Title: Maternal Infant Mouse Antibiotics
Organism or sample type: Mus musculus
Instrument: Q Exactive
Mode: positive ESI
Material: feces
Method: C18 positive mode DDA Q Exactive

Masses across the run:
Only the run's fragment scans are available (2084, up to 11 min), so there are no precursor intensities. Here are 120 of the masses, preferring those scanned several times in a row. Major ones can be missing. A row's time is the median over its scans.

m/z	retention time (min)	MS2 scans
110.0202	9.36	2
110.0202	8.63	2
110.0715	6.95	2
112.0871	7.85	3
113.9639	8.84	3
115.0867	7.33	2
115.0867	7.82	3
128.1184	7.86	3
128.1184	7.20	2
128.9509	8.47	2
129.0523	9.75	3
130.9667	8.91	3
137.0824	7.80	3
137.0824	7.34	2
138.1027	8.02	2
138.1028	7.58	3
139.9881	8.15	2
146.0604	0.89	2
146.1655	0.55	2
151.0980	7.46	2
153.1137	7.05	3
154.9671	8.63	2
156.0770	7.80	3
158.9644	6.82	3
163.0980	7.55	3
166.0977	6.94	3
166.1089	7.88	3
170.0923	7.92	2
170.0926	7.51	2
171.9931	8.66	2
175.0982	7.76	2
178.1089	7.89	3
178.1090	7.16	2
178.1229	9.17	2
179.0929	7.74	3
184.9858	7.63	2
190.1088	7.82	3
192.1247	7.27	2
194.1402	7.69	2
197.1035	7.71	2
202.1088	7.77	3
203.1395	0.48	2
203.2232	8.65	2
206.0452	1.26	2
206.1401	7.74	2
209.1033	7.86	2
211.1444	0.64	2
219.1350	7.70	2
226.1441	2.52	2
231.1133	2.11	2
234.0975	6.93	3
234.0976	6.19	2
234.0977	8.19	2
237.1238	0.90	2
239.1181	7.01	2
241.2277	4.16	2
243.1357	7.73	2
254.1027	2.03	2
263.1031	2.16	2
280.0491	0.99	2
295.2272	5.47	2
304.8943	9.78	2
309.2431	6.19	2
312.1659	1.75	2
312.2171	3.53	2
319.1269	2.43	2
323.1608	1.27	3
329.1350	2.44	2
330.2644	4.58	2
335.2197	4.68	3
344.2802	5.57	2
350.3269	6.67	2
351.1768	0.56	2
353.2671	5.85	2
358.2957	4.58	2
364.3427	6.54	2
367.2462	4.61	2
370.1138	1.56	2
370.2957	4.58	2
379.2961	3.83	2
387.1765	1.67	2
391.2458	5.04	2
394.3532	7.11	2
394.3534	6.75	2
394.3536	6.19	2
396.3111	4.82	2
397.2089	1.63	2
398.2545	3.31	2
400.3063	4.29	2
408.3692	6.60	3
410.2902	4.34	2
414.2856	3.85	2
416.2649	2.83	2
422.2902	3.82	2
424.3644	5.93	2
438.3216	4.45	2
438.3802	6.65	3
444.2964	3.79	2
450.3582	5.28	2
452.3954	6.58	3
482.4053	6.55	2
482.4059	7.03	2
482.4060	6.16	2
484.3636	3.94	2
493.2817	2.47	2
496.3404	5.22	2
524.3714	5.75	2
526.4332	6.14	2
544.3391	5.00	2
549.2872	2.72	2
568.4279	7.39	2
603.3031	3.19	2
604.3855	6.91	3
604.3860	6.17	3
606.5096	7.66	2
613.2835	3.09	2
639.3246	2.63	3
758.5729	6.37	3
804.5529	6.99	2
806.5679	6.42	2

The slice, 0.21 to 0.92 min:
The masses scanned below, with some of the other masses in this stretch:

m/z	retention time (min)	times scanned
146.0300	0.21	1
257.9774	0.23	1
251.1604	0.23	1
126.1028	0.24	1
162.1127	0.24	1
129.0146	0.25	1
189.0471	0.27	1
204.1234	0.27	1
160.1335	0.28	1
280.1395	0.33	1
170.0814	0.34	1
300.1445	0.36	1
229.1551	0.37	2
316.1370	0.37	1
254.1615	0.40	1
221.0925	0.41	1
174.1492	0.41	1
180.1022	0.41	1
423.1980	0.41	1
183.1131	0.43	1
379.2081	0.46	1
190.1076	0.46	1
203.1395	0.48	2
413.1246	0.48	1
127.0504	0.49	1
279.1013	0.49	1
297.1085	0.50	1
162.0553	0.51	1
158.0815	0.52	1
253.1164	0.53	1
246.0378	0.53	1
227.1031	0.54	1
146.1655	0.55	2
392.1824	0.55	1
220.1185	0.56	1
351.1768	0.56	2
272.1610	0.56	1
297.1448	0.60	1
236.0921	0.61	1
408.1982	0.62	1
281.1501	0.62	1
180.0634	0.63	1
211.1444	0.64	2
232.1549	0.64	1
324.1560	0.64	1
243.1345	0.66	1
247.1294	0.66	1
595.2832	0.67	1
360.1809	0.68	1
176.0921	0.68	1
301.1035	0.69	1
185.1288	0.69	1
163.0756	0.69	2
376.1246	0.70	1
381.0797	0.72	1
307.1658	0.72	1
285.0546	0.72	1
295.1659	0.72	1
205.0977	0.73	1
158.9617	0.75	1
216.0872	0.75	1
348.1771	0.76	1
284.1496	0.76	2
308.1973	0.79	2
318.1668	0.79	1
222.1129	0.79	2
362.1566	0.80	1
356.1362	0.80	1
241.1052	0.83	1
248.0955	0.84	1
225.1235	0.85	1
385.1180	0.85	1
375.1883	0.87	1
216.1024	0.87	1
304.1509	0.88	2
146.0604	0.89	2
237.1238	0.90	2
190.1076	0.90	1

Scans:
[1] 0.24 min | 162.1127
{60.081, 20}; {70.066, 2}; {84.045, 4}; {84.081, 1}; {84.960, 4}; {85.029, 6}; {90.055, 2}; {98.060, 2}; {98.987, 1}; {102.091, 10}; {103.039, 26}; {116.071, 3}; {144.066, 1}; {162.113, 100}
Composition C7H16NO3+; not identified further.
Peak formulas, by exact mass: 60.081 = C3H10N+ | 70.066 = C4H8N+ (C3H8O3 lost) | 84.045 = C4H6NO+ | 84.081 = C5H10N+ (C2H6O3 lost) | 85.029 = C4H5O2+ | 90.055 = C3H8NO2+ (C4H8O lost) | 98.060 = C5H8NO+ | 102.091 = C5H12NO+ (C2H4O2 lost) | 103.039 = C4H7O3+ (C3H9N lost) | 116.071 = C5H10NO2+ (C2H6O lost) | 162.113 = precursor

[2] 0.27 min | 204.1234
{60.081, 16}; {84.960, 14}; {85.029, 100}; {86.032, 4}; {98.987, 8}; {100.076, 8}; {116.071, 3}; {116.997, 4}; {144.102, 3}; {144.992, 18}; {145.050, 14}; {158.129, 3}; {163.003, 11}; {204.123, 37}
Composition C9H18NO4+; not identified further.
Peak formulas, by exact mass: 60.081 = C3H10N+ | 85.029 = C4H5O2+ | 100.076 = C5H10NO+ | 145.050 = C6H9O4+ (C3H9N lost) | 204.123 = precursor

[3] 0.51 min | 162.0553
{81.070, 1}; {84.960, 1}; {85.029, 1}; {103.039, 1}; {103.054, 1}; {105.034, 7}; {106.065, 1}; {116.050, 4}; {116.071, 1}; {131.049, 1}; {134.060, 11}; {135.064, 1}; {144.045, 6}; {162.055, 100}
C9H8NO2+; most likely C9H7NO2 as [M+H]+. No structure assigned.
Peak formulas, by exact mass: 85.029 = C4H5O2+ (C5H3N lost) | 103.054 = C8H7+ (CHNO2 lost) | 105.034 = C7H5O+ (C2H3NO lost) | 106.065 = C7H8N+ (C2O2 lost) | 116.050 = C8H6N+ (CH2O2 lost) | 134.060 = C8H8NO+ (CO lost) | 144.045 = C9H6NO+ (H2O lost) | 162.055 = precursor

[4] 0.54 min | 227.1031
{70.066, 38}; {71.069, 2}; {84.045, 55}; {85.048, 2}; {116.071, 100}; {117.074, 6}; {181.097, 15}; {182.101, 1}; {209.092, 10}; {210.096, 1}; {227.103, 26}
Level 2: PyroGlu-Pro | C10H14N2O4 | [M+H]+ | O=C1CCC(C(=O)N2CCCC2C(=O)O)N1. Compound class: Carboxylic acids and derivatives.
Peak formulas, by exact mass: 70.066 = C4H8N+ pyrrolinium (proline/pyrrolidine immonium) | 84.045 = C4H6NO+ | 116.071 = C5H10NO2+ | 181.097 = C9H13N2O2+ (CH2O2 lost) | 209.092 = C10H13N2O3+ (H2O lost) | 227.103 = precursor

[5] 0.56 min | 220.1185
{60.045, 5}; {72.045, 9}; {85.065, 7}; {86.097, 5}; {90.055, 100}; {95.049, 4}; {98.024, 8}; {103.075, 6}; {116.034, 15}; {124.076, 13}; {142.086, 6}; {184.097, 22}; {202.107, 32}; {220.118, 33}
Putatively pantothenic acid (C9H17NO5, [M+H]+): CC(C)(CO)C(O)C(=O)NCCC(=O)O. (Organic oxygen compounds / Organooxygen compounds).
Peak formulas, by exact mass: 72.045 = C3H6NO+ | 85.065 = C5H9O+ | 86.097 = C5H12N+ | 90.055 = C3H8NO2+ | 95.049 = C6H7O+ | 98.024 = C4H4NO2+ | 103.075 = C5H11O2+ | 116.034 = C4H6NO3+ | 124.076 = C7H10NO+ | 142.086 = C7H12NO2+ (C2H6O3 lost) | 184.097 = C9H14NO3+ (2 H2O lost) | 202.107 = C9H16NO4+ (H2O lost) | 220.118 = precursor

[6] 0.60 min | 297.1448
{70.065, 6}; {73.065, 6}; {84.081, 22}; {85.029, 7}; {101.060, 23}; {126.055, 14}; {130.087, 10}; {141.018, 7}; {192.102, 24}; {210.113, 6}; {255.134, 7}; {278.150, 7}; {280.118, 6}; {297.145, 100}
Ion formula probably C14H21N2O5+. This ion alone may not settle the call.
Peak formulas, by exact mass: 70.065 = C4H8N+ | 73.065 = C4H9O+ | 84.081 = C5H10N+ | 85.029 = C4H5O2+ | 101.060 = C5H9O2+ | 126.055 = C6H8NO2+ | 130.087 = C6H12NO2+ | 141.018 = C6H5O4+ | 192.102 = C11H14NO2+ | 210.113 = C11H16NO3+ (C3H5NO2 lost) | 255.134 = C12H19N2O4+ (C2H2O lost) | 280.118 = C14H18NO5+ (NH3 lost) | 297.145 = precursor

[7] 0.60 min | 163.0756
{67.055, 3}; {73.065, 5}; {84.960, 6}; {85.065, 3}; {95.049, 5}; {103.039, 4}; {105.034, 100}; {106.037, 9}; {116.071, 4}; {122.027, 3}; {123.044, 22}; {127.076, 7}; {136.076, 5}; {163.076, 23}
Composition C10H11O2+; not identified further.
Candidates, with the chance of each: CC(C)C(=O)c1ccc(O)c(O)c1 as [M+H-H2O]+, p=21% | Allyl benzoate, C=CCOC(=O)c1ccccc1 as [M+H]+, p=11% | prop-1-en-2-yl benzoate, C=C(C)OC(=O)c1ccccc1 as [M+H]+, p=4% | other, p=64%
Peak formulas, by exact mass: 95.049 = C6H7O+ (C4H4O lost) | 105.034 = C7H5O+ (C3H6O lost) | 123.044 = C7H7O2+ (C3H4 lost) | 163.076 = precursor

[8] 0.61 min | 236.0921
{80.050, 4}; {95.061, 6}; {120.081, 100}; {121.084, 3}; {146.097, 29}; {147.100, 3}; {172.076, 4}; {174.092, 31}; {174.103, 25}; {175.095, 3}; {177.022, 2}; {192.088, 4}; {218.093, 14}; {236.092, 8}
C12H14NO4+; most likely C12H13NO4 as [M+H]+. No structure assigned. Class: Carboxylic acids and derivatives.
Candidates for C12H13NO4 [M+H]+, with the chance of each: 2-(2-oxopropanoylamino)-3-phenylpropanoic acid, CC(=O)C(=O)NC(Cc1ccccc1)C(=O)O, p=14% | 2-(ethenoxycarbonylamino)-3-phenylpropanoic acid, C=COC(=O)NC(Cc1ccccc1)C(=O)O, p=5% | other, p=81%
Peak formulas, by exact mass: 120.081 = C8H10N+ | 146.097 = C10H12N+ (C2H2O4 lost) | 174.092 = C11H12NO+ (CH2O3 lost) | 236.092 = precursor

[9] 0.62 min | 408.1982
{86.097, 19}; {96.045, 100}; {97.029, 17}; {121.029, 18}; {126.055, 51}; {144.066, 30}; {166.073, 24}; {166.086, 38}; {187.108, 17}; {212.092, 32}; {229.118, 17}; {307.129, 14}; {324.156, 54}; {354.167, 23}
C16H30N3O9+; most likely C16H29N3O9 as [M+H]+. No structure assigned.
Peak formulas, by exact mass: 86.097 = C5H12N+ | 96.045 = C5H6NO+ | 97.029 = C5H5O2+ | 121.029 = C7H5O2+ | 126.055 = C6H8NO2+ | 144.066 = C6H10NO3+ | 166.086 = C9H12NO2+ | 187.108 = C8H15N2O3+ | 212.092 = C10H14NO4+ | 229.118 = C10H17N2O4+ | 307.129 = C15H19N2O5+ | 324.156 = C15H22N3O5+ | 354.167 = C16H24N3O6+ (3 H2O lost)

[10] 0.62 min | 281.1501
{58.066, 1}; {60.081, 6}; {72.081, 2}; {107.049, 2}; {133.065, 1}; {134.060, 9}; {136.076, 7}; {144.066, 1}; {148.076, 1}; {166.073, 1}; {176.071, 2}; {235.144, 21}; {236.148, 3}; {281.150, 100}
Ion formula probably C14H21N2O4+. Class: Carboxylic acids and derivatives.
Peak formulas, by exact mass: 58.066 = C3H8N+ | 60.081 = C3H10N+ | 72.081 = C4H10N+ | 107.049 = C7H7O+ | 133.065 = C9H9O+ | 134.060 = C8H8NO+ | 136.076 = C8H10NO+ | 144.066 = C6H10NO3+ | 148.076 = C9H10NO+ | 176.071 = C10H10NO2+ | 235.144 = C13H19N2O2+ (CH2O2 lost) | 281.150 = precursor

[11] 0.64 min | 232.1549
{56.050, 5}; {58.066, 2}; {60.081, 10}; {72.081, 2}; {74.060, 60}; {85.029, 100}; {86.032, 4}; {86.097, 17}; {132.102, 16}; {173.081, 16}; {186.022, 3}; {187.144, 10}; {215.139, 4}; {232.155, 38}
Level 3: CAR 4:0 | C11H21NO4 | [M+H]+. Branching and the place of the chain on the backbone are not determined.
Peak formulas, by exact mass: 56.050 = C3H6N+ | 60.081 = C3H10N+ | 74.060 = C3H8NO+ | 85.029 = C4H5O2+ | 86.097 = C5H12N+ | 132.102 = C6H14NO2+ | 173.081 = C8H13O4+ (C3H9N lost) | 232.155 = precursor

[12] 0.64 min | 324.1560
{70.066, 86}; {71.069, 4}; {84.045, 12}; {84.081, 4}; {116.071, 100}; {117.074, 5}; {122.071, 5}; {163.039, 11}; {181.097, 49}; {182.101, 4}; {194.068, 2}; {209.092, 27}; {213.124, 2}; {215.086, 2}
Composition C15H22N3O5+; not identified further.
Peak formulas, by exact mass: 70.066 = C4H8N+ | 84.045 = C4H6NO+ | 116.071 = C5H10NO2+ | 122.071 = C6H8N3+ | 163.039 = C9H7O3+ | 181.097 = C9H13N2O2+ | 209.092 = C10H13N2O3+

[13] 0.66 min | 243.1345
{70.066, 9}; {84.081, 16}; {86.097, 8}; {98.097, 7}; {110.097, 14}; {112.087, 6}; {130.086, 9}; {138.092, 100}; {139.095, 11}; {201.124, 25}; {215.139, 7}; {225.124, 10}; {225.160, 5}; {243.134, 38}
Composition C11H19N2O4+; not identified further. Class: Carboxylic acids and derivatives.
Candidates, with the chance of each: Naepl, CC(=O)NC(CCCCNC=CC=O)C(=O)O as [M+H]+, p=28% | CC(=O)NC(CCCCNC(C)C(=O)O)C(=O)O as [M+H-H2O]+, p=22% | other, p=50%
Peak formulas, by exact mass: 70.066 = C4H8N+ | 84.081 = C5H10N+ | 86.097 = C5H12N+ | 98.097 = C6H12N+ | 110.097 = C7H12N+ | 130.086 = C6H12NO2+ | 138.092 = C8H12NO+ | 201.124 = C9H17N2O3+ (C2H2O lost) | 215.139 = C10H19N2O3+ (CO lost) | 225.124 = C11H17N2O3+ (H2O lost) | 243.134 = precursor

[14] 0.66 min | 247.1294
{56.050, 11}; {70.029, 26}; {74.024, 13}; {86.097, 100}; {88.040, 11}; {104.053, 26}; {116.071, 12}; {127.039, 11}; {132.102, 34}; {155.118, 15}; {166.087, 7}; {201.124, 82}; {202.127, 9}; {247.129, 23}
C10H19N2O5+; most likely C10H18N2O5 as [M+H]+. No structure assigned.
Candidates for C10H18N2O5 [M+H]+, with the chance of each: beta-Aspartylleucine, CC(C)CC(NC(=O)CC(N)C(=O)O)C(=O)O, p=43% | Asp-Ile, CCC(C)C(NC(=O)C(N)CC(=O)O)C(=O)O, p=3% | other, p=54%
Peak formulas, by exact mass: 56.050 = C3H6N+ | 70.029 = C3H4NO+ | 74.024 = C2H4NO2+ | 86.097 = C5H12N+ | 88.040 = C3H6NO2+ | 116.071 = C5H10NO2+ | 127.039 = C6H7O3+ | 132.102 = C6H14NO2+ | 155.118 = C8H15N2O+ (C2H4O4 lost) | 166.087 = C9H12NO2+ | 201.124 = C9H17N2O3+ (CH2O2 lost) | 247.129 = precursor

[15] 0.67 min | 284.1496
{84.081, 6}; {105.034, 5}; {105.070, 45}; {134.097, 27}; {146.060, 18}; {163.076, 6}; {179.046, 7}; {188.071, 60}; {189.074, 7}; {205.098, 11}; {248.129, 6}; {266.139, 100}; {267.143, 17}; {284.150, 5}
C14H22NO5+; most likely C14H21NO5 as [M+H]+. No structure assigned.
Peak formulas, by exact mass: 84.081 = C5H10N+ | 105.034 = C7H5O+ | 105.070 = C8H9+ | 134.097 = C9H12N+ | 146.060 = C9H8NO+ | 163.076 = C10H11O2+ | 188.071 = C11H10NO2+ | 248.129 = C14H18NO3+ (2 H2O lost) | 266.139 = C14H20NO4+ (H2O lost) | 284.150 = precursor

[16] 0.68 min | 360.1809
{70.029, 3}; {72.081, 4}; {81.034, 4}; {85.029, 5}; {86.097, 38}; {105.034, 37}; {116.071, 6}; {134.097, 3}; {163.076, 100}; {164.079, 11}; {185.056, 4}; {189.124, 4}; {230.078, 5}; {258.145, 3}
Composition C20H26NO5+; not identified further. Class: Benzene and substituted derivatives.
Peak formulas, by exact mass: 85.029 = C4H5O2+ | 105.034 = C7H5O+ | 163.076 = C10H11O2+

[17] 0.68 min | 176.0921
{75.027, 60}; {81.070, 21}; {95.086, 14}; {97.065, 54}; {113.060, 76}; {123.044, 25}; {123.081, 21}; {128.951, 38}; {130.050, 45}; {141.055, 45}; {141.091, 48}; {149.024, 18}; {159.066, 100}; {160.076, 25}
Composition C7H14NO4+; not identified further.
Peak formulas, by exact mass: 81.070 = C6H9+ (CH5NO4 lost) | 97.065 = C6H9O+ (CH5NO3 lost) | 113.060 = C6H9O2+ (CH5NO2 lost) | 123.044 = C7H7O2+ (2 H2O + NH3 lost) | 130.050 = C5H8NO3+ (C2H6O lost) | 141.055 = C7H9O3+ (H2O + NH3 lost) | 159.066 = C7H11O4+ (NH3 lost)

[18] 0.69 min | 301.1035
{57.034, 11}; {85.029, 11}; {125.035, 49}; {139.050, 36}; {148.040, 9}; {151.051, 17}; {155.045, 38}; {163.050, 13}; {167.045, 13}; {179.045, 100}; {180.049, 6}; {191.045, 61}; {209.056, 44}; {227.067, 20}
C12H17N2O7+; most likely C12H16N2O7 as [M+H]+. No structure assigned.
Peak formulas, by exact mass: 57.034 = C3H5O+ | 85.029 = C4H5O2+ | 125.035 = C5H5N2O2+ | 139.050 = C6H7N2O2+ | 148.040 = C8H6NO2+ | 151.051 = C7H7N2O2+ | 155.045 = C6H7N2O3+ | 163.050 = C8H7N2O2+ | 167.045 = C7H7N2O3+ | 179.045 = C8H7N2O3+ | 191.045 = C9H7N2O3+ | 209.056 = C9H9N2O4+ (C3H8O3 lost) | 227.067 = C9H11N2O5+ (C3H6O2 lost)

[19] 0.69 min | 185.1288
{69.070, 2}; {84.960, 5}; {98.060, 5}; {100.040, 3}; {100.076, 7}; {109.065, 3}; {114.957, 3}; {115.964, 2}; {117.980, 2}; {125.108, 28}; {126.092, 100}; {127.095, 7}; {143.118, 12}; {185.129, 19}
Composition C9H17N2O2+; not identified further.
Peak formulas, by exact mass: 98.060 = C5H8NO+ (C4H9NO lost) | 100.076 = C5H10NO+ (C4H7NO lost) | 125.108 = C7H13N2+ (C2H4O2 lost) | 126.092 = C7H12NO+ (C2H5NO lost) | 143.118 = C7H15N2O+ (C2H2O lost) | 185.129 = precursor

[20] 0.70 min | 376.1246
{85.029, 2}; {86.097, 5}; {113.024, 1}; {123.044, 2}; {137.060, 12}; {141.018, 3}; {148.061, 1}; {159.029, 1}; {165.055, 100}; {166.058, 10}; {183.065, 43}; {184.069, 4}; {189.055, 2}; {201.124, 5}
C15H22NO10+; most likely C15H18O10 as [M+NH4]+. No structure assigned. Class: Organooxygen compounds.
Candidates for C15H18O10 [M+NH4]+, with the chance of each: O=C(O)CCc1cc(O)cc(OC2OC(C(=O)O)C(O)C(O)C2O)c1, p=8% | O=C(CCc1cc(O)cc(O)c1)OC1OC(C(=O)O)C(O)C(O)C1O (in silico), p=3% | other, p=89%
Peak formulas, by exact mass: 137.060 = C8H9O2+ | 165.055 = C9H9O3+ | 183.065 = C9H11O4+

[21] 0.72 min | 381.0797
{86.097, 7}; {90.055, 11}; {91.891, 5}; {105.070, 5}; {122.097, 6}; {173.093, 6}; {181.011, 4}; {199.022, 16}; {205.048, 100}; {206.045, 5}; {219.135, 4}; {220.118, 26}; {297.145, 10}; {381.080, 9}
Elutes with scan 20, and the two masses fit one molecule, C15H18O10, as [M+NH4]+ there and [M+Na]+ here. The ion is then C15H18NaO10+.
Peak formulas, by exact mass: 105.070 = C8H9+ | 181.011 = C6H6NaO5+ | 199.022 = C6H8NaO6+ | 205.048 = C9H10NaO4+ | 381.080 = precursor

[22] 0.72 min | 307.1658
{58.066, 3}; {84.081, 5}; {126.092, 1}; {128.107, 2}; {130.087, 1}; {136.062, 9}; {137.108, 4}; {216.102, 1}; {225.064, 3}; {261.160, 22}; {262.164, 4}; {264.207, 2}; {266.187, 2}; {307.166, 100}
Composition C16H23N2O4+; not identified further.
Peak formulas, by exact mass: 58.066 = C3H8N+ | 84.081 = C5H10N+ | 126.092 = C7H12NO+ | 128.107 = C7H14NO+ | 130.087 = C6H12NO2+ | 137.108 = C8H13N2+ | 216.102 = C13H14NO2+ (C3H9NO2 lost) | 261.160 = C15H21N2O2+ (CH2O2 lost) | 307.166 = precursor

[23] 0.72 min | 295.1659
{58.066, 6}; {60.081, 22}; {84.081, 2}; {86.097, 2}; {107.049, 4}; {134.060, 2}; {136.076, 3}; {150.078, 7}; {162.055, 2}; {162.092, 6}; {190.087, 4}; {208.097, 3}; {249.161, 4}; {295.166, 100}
C15H23N2O4+; most likely C15H23N2O4 as [M]+. No structure assigned. Class: Carboxylic acids and derivatives.
Candidates for C15H23N2O4 [M]+, with the chance of each: CC(C(=O)NC(Cc1ccc(O)cc1)C(=O)O)[N+](C)(C)C (in silico), p=22% | other, p=78%
Peak formulas, by exact mass: 58.066 = C3H8N+ | 60.081 = C3H10N+ | 84.081 = C5H10N+ | 86.097 = C5H12N+ | 107.049 = C7H7O+ | 134.060 = C8H8NO+ | 136.076 = C8H10NO+ | 162.055 = C9H8NO2+ | 162.092 = C10H12NO+ | 190.087 = C11H12NO2+ | 208.097 = C11H14NO3+ (C4H9NO lost) | 249.161 = C14H21N2O2+ (CH2O2 lost) | 295.166 = precursor

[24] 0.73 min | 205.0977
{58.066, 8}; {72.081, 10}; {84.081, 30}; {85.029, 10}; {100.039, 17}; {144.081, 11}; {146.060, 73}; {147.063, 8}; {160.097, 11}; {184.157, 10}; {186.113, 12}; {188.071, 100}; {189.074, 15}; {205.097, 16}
Composition C11H13N2O2+; not identified further.
Peak formulas, by exact mass: 58.066 = C3H8N+ | 84.081 = C5H10N+ | 85.029 = C4H5O2+ | 100.039 = C4H6NO2+ | 144.081 = C10H10N+ (CH3NO2 lost) | 146.060 = C9H8NO+ (C2H5NO lost) | 188.071 = C11H10NO2+ (NH3 lost) | 205.097 = precursor

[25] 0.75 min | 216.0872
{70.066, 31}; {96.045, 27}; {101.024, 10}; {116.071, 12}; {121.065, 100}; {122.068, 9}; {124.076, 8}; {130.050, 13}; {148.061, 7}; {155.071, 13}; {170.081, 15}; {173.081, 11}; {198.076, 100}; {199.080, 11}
Likely Succinyl-L-proline, O=C(O)CCC(=O)N1CCCC1C(=O)O (C9H13NO5, [M+H]+).
Candidates for C9H13NO5 [M+H]+, with the chance of each: Succinyl-L-proline, O=C(O)CCC(=O)N1CCCC1C(=O)O, p=85% | other, p=15%
Peak formulas, by exact mass: 70.066 = C4H8N+ pyrrolinium (proline/pyrrolidine immonium) | 96.045 = C5H6NO+ | 101.024 = C4H5O3+ | 116.071 = C5H10NO2+ | 121.065 = C8H9O+ (CH5NO4 lost) | 124.076 = C7H10NO+ (C2H4O4 lost) | 130.050 = C5H8NO3+ (C4H6O2 lost) | 148.061 = C5H10NO4+ (C4H4O lost) | 155.071 = C8H11O3+ (CH3NO2 lost) | 170.081 = C8H12NO3+ (CH2O2 lost) | 173.081 = C8H13O4+ (HNCO lost) | 198.076 = C9H12NO4+ (H2O lost)

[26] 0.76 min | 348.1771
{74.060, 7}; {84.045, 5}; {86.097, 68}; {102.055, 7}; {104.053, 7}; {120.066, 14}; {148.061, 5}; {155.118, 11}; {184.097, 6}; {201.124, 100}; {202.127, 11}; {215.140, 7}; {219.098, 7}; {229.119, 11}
C14H26N3O7+; most likely C14H25N3O7 as [M+H]+. No structure assigned.
Candidates for C14H25N3O7 [M+H]+, with the chance of each: Asp-Leu-Thr, CC(C)CC(NC(=O)C(N)CC(=O)O)C(=O)NC(C(=O)O)C(C)O, p=20% | Asp-Ile-Thr, CCC(C)C(NC(=O)C(N)CC(=O)O)C(=O)NC(C(=O)O)C(C)O, p=13% | other, p=67%
Peak formulas, by exact mass: 74.060 = C3H8NO+ | 84.045 = C4H6NO+ | 86.097 = C5H12N+ | 102.055 = C4H8NO2+ | 120.066 = C4H10NO3+ | 148.061 = C5H10NO4+ | 155.118 = C8H15N2O+ | 184.097 = C9H14NO3+ | 201.124 = C9H17N2O3+ | 215.140 = C10H19N2O3+ | 219.098 = C8H15N2O5+ | 229.119 = C10H17N2O4+

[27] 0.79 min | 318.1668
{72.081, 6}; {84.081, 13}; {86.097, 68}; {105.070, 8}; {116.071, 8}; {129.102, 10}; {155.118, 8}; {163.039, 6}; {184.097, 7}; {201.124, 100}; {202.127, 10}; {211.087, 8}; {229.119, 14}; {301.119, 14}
C13H24N3O6+; most likely C13H23N3O6 as [M+H]+. No structure assigned.
Candidates for C13H23N3O6 [M+H]+, with the chance of each: Asp-Ile-Ala, CCC(C)C(NC(=O)C(N)CC(=O)O)C(=O)NC(C)C(=O)O, p=16% | Leu-Asp-Ala, CC(C)CC(N)C(=O)NC(CC(=O)O)C(=O)NC(C)C(=O)O, p=9% | Asp-Leu-Ala, CC(C)CC(NC(=O)C(N)CC(=O)O)C(=O)NC(C)C(=O)O, p=7% | Ile-Asp-Ala, CCC(C)C(N)C(=O)NC(CC(=O)O)C(=O)NC(C)C(=O)O, p=4% | other, p=64%
Peak formulas, by exact mass: 72.081 = C4H10N+ | 84.081 = C5H10N+ | 86.097 = C5H12N+ | 105.070 = C8H9+ | 116.071 = C5H10NO2+ | 129.102 = C6H13N2O+ | 155.118 = C8H15N2O+ | 163.039 = C9H7O3+ | 184.097 = C9H14NO3+ | 201.124 = C9H17N2O3+ | 229.119 = C10H17N2O4+ (C3H7NO2 lost)

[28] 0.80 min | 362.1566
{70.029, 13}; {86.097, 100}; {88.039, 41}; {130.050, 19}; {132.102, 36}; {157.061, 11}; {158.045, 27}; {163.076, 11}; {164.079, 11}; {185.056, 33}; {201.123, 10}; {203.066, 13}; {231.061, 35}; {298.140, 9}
C14H24N3O8+; most likely C14H23N3O8 as [M+H]+. No structure assigned.
Candidates for C14H23N3O8 [M+H]+, with the chance of each: Asp-Asp-Ile, CCC(C)C(NC(=O)C(CC(=O)O)NC(=O)C(N)CC(=O)O)C(=O)O, p=10% | Asp-Asp-Leu, CC(C)CC(NC(=O)C(CC(=O)O)NC(=O)C(N)CC(=O)O)C(=O)O, p=8% | other, p=82%
Peak formulas, by exact mass: 70.029 = C3H4NO+ | 86.097 = C5H12N+ | 88.039 = C3H6NO2+ | 130.050 = C5H8NO3+ | 132.102 = C6H14NO2+ | 157.061 = C6H9N2O3+ | 158.045 = C6H8NO4+ | 163.076 = C10H11O2+ | 185.056 = C7H9N2O4+ | 201.123 = C9H17N2O3+ | 203.066 = C7H11N2O5+ | 231.061 = C8H11N2O6+ | 298.140 = C13H20N3O5+ (CH2O2 + H2O lost)

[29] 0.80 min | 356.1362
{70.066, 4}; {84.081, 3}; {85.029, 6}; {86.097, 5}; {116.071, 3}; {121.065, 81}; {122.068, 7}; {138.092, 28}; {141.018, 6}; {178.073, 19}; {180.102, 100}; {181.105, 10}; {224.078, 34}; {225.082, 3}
Small ions: 141.018 C6H5O4+, 138.092 C8H12NO+, 121.065 C8H9O+, 85.029 C4H5O2+. No confident formula. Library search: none.

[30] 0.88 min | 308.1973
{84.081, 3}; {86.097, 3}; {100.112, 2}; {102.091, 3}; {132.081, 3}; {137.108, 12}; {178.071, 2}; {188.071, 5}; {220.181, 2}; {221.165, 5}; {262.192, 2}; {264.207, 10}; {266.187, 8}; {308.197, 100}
C16H26N3O3+; most likely C16H25N3O3 as [M+H]+. No structure assigned.
Peak formulas, by exact mass: 84.081 = C5H10N+ | 86.097 = C5H12N+ | 100.112 = C6H14N+ | 102.091 = C5H12NO+ | 132.081 = C9H10N+ | 137.108 = C8H13N2+ | 220.181 = C13H22N3+ (C3H4O3 lost) | 221.165 = C13H21N2O+ (C3H5NO2 lost) | 262.192 = C15H24N3O+ (CH2O2 lost) | 264.207 = C15H26N3O+ (CO2 lost) | 266.187 = C14H24N3O2+ (C2H2O lost) | 308.197 = precursor

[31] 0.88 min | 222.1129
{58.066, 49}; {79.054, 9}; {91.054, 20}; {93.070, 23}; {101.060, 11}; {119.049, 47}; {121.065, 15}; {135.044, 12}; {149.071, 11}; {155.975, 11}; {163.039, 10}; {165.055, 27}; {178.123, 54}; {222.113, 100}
Composition C12H16NO3+; not identified further.
Peak formulas, by exact mass: 58.066 = C3H8N+ | 79.054 = C6H7+ | 91.054 = C7H7+ | 93.070 = C7H9+ | 101.060 = C5H9O2+ | 119.049 = C8H7O+ | 121.065 = C8H9O+ | 135.044 = C8H7O2+ (C4H9NO lost) | 163.039 = C9H7O3+ (C3H9N lost) | 165.055 = C9H9O3+ (C3H7N lost) | 178.123 = C11H16NO+ (CO2 lost) | 222.113 = precursor

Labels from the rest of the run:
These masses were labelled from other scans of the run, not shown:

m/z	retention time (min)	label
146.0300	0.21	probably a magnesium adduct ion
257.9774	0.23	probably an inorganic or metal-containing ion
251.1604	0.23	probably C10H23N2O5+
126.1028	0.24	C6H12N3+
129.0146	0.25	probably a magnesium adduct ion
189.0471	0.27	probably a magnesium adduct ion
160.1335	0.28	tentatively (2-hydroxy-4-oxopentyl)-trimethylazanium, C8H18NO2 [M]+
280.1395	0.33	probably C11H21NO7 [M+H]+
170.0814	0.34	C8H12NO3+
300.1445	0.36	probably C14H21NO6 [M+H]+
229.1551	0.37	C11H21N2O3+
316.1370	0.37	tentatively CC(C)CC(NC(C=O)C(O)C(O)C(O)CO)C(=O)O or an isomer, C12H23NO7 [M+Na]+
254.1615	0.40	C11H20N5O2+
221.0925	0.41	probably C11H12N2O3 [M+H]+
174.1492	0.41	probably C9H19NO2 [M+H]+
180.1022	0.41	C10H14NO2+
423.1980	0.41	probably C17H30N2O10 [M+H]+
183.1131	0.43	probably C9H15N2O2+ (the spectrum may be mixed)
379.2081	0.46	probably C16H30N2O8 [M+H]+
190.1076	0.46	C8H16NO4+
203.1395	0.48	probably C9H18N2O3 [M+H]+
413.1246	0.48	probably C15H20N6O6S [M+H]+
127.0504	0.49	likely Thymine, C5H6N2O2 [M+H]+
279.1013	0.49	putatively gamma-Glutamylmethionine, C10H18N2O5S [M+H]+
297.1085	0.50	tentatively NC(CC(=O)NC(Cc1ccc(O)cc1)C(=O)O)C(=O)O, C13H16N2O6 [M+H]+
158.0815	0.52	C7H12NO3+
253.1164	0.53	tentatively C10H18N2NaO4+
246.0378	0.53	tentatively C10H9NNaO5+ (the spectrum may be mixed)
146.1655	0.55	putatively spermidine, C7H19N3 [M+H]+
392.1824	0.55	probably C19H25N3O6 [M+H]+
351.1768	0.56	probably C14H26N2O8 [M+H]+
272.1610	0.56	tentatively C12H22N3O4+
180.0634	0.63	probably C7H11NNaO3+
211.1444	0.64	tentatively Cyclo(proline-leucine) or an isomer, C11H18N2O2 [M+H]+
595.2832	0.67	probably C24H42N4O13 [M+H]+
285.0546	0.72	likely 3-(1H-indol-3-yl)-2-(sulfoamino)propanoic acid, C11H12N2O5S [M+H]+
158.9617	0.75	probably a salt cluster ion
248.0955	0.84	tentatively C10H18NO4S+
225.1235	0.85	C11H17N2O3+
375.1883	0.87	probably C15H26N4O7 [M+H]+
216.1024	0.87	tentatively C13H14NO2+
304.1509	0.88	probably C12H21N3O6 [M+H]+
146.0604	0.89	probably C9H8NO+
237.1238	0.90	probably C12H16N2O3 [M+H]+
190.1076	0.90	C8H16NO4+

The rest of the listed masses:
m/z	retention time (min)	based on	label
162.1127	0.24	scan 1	C7H16NO3+
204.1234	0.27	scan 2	C9H18NO4+
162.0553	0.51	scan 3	probably C9H7NO2 [M+H]+
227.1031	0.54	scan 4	putatively PyroGlu-Pro, C10H14N2O4 [M+H]+
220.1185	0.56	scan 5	putatively pantothenic acid, C9H17NO5 [M+H]+
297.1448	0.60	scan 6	tentatively C14H21N2O5+
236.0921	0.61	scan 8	probably C12H13NO4 [M+H]+
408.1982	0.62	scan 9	probably C16H29N3O9 [M+H]+
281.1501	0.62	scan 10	tentatively C14H21N2O4+
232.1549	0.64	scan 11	CAR 4:0, C11H21NO4 [M+H]+
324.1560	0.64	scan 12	C15H22N3O5+
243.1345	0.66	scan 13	C11H19N2O4+
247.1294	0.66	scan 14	probably C10H18N2O5 [M+H]+
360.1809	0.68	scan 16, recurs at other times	C20H26NO5+ (perhaps background, or a peak's tail)
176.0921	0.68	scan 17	C7H14NO4+
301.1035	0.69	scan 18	probably C12H16N2O7 [M+H]+
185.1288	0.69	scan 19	C9H17N2O2+
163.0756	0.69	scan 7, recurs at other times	C10H11O2+ (perhaps background, or a peak's tail)
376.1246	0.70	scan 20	probably C15H18O10 [M+NH4]+
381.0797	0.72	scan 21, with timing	probably [M+Na]+ of the molecule that gives 376.1246 (C15H18O10)
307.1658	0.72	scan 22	C16H23N2O4+
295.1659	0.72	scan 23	probably C15H23N2O4 [M]+
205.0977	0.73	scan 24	C11H13N2O2+
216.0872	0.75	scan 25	likely Succinyl-L-proline, C9H13NO5 [M+H]+
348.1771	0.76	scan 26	probably C14H25N3O7 [M+H]+
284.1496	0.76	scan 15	probably C14H21NO5 [M+H]+
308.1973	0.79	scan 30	probably C16H25N3O3 [M+H]+
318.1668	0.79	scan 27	probably C13H23N3O6 [M+H]+
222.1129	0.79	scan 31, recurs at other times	C12H16NO3+ (perhaps background, or a peak's tail)
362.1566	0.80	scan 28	probably C14H23N3O8 [M+H]+
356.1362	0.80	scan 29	unknown
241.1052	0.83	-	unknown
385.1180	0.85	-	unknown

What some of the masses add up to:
- At 0.70 min, 2 masses probably come from one molecule, C15H18O10: 376.1246 [M+NH4]+ and 381.0797 [M+Na]+.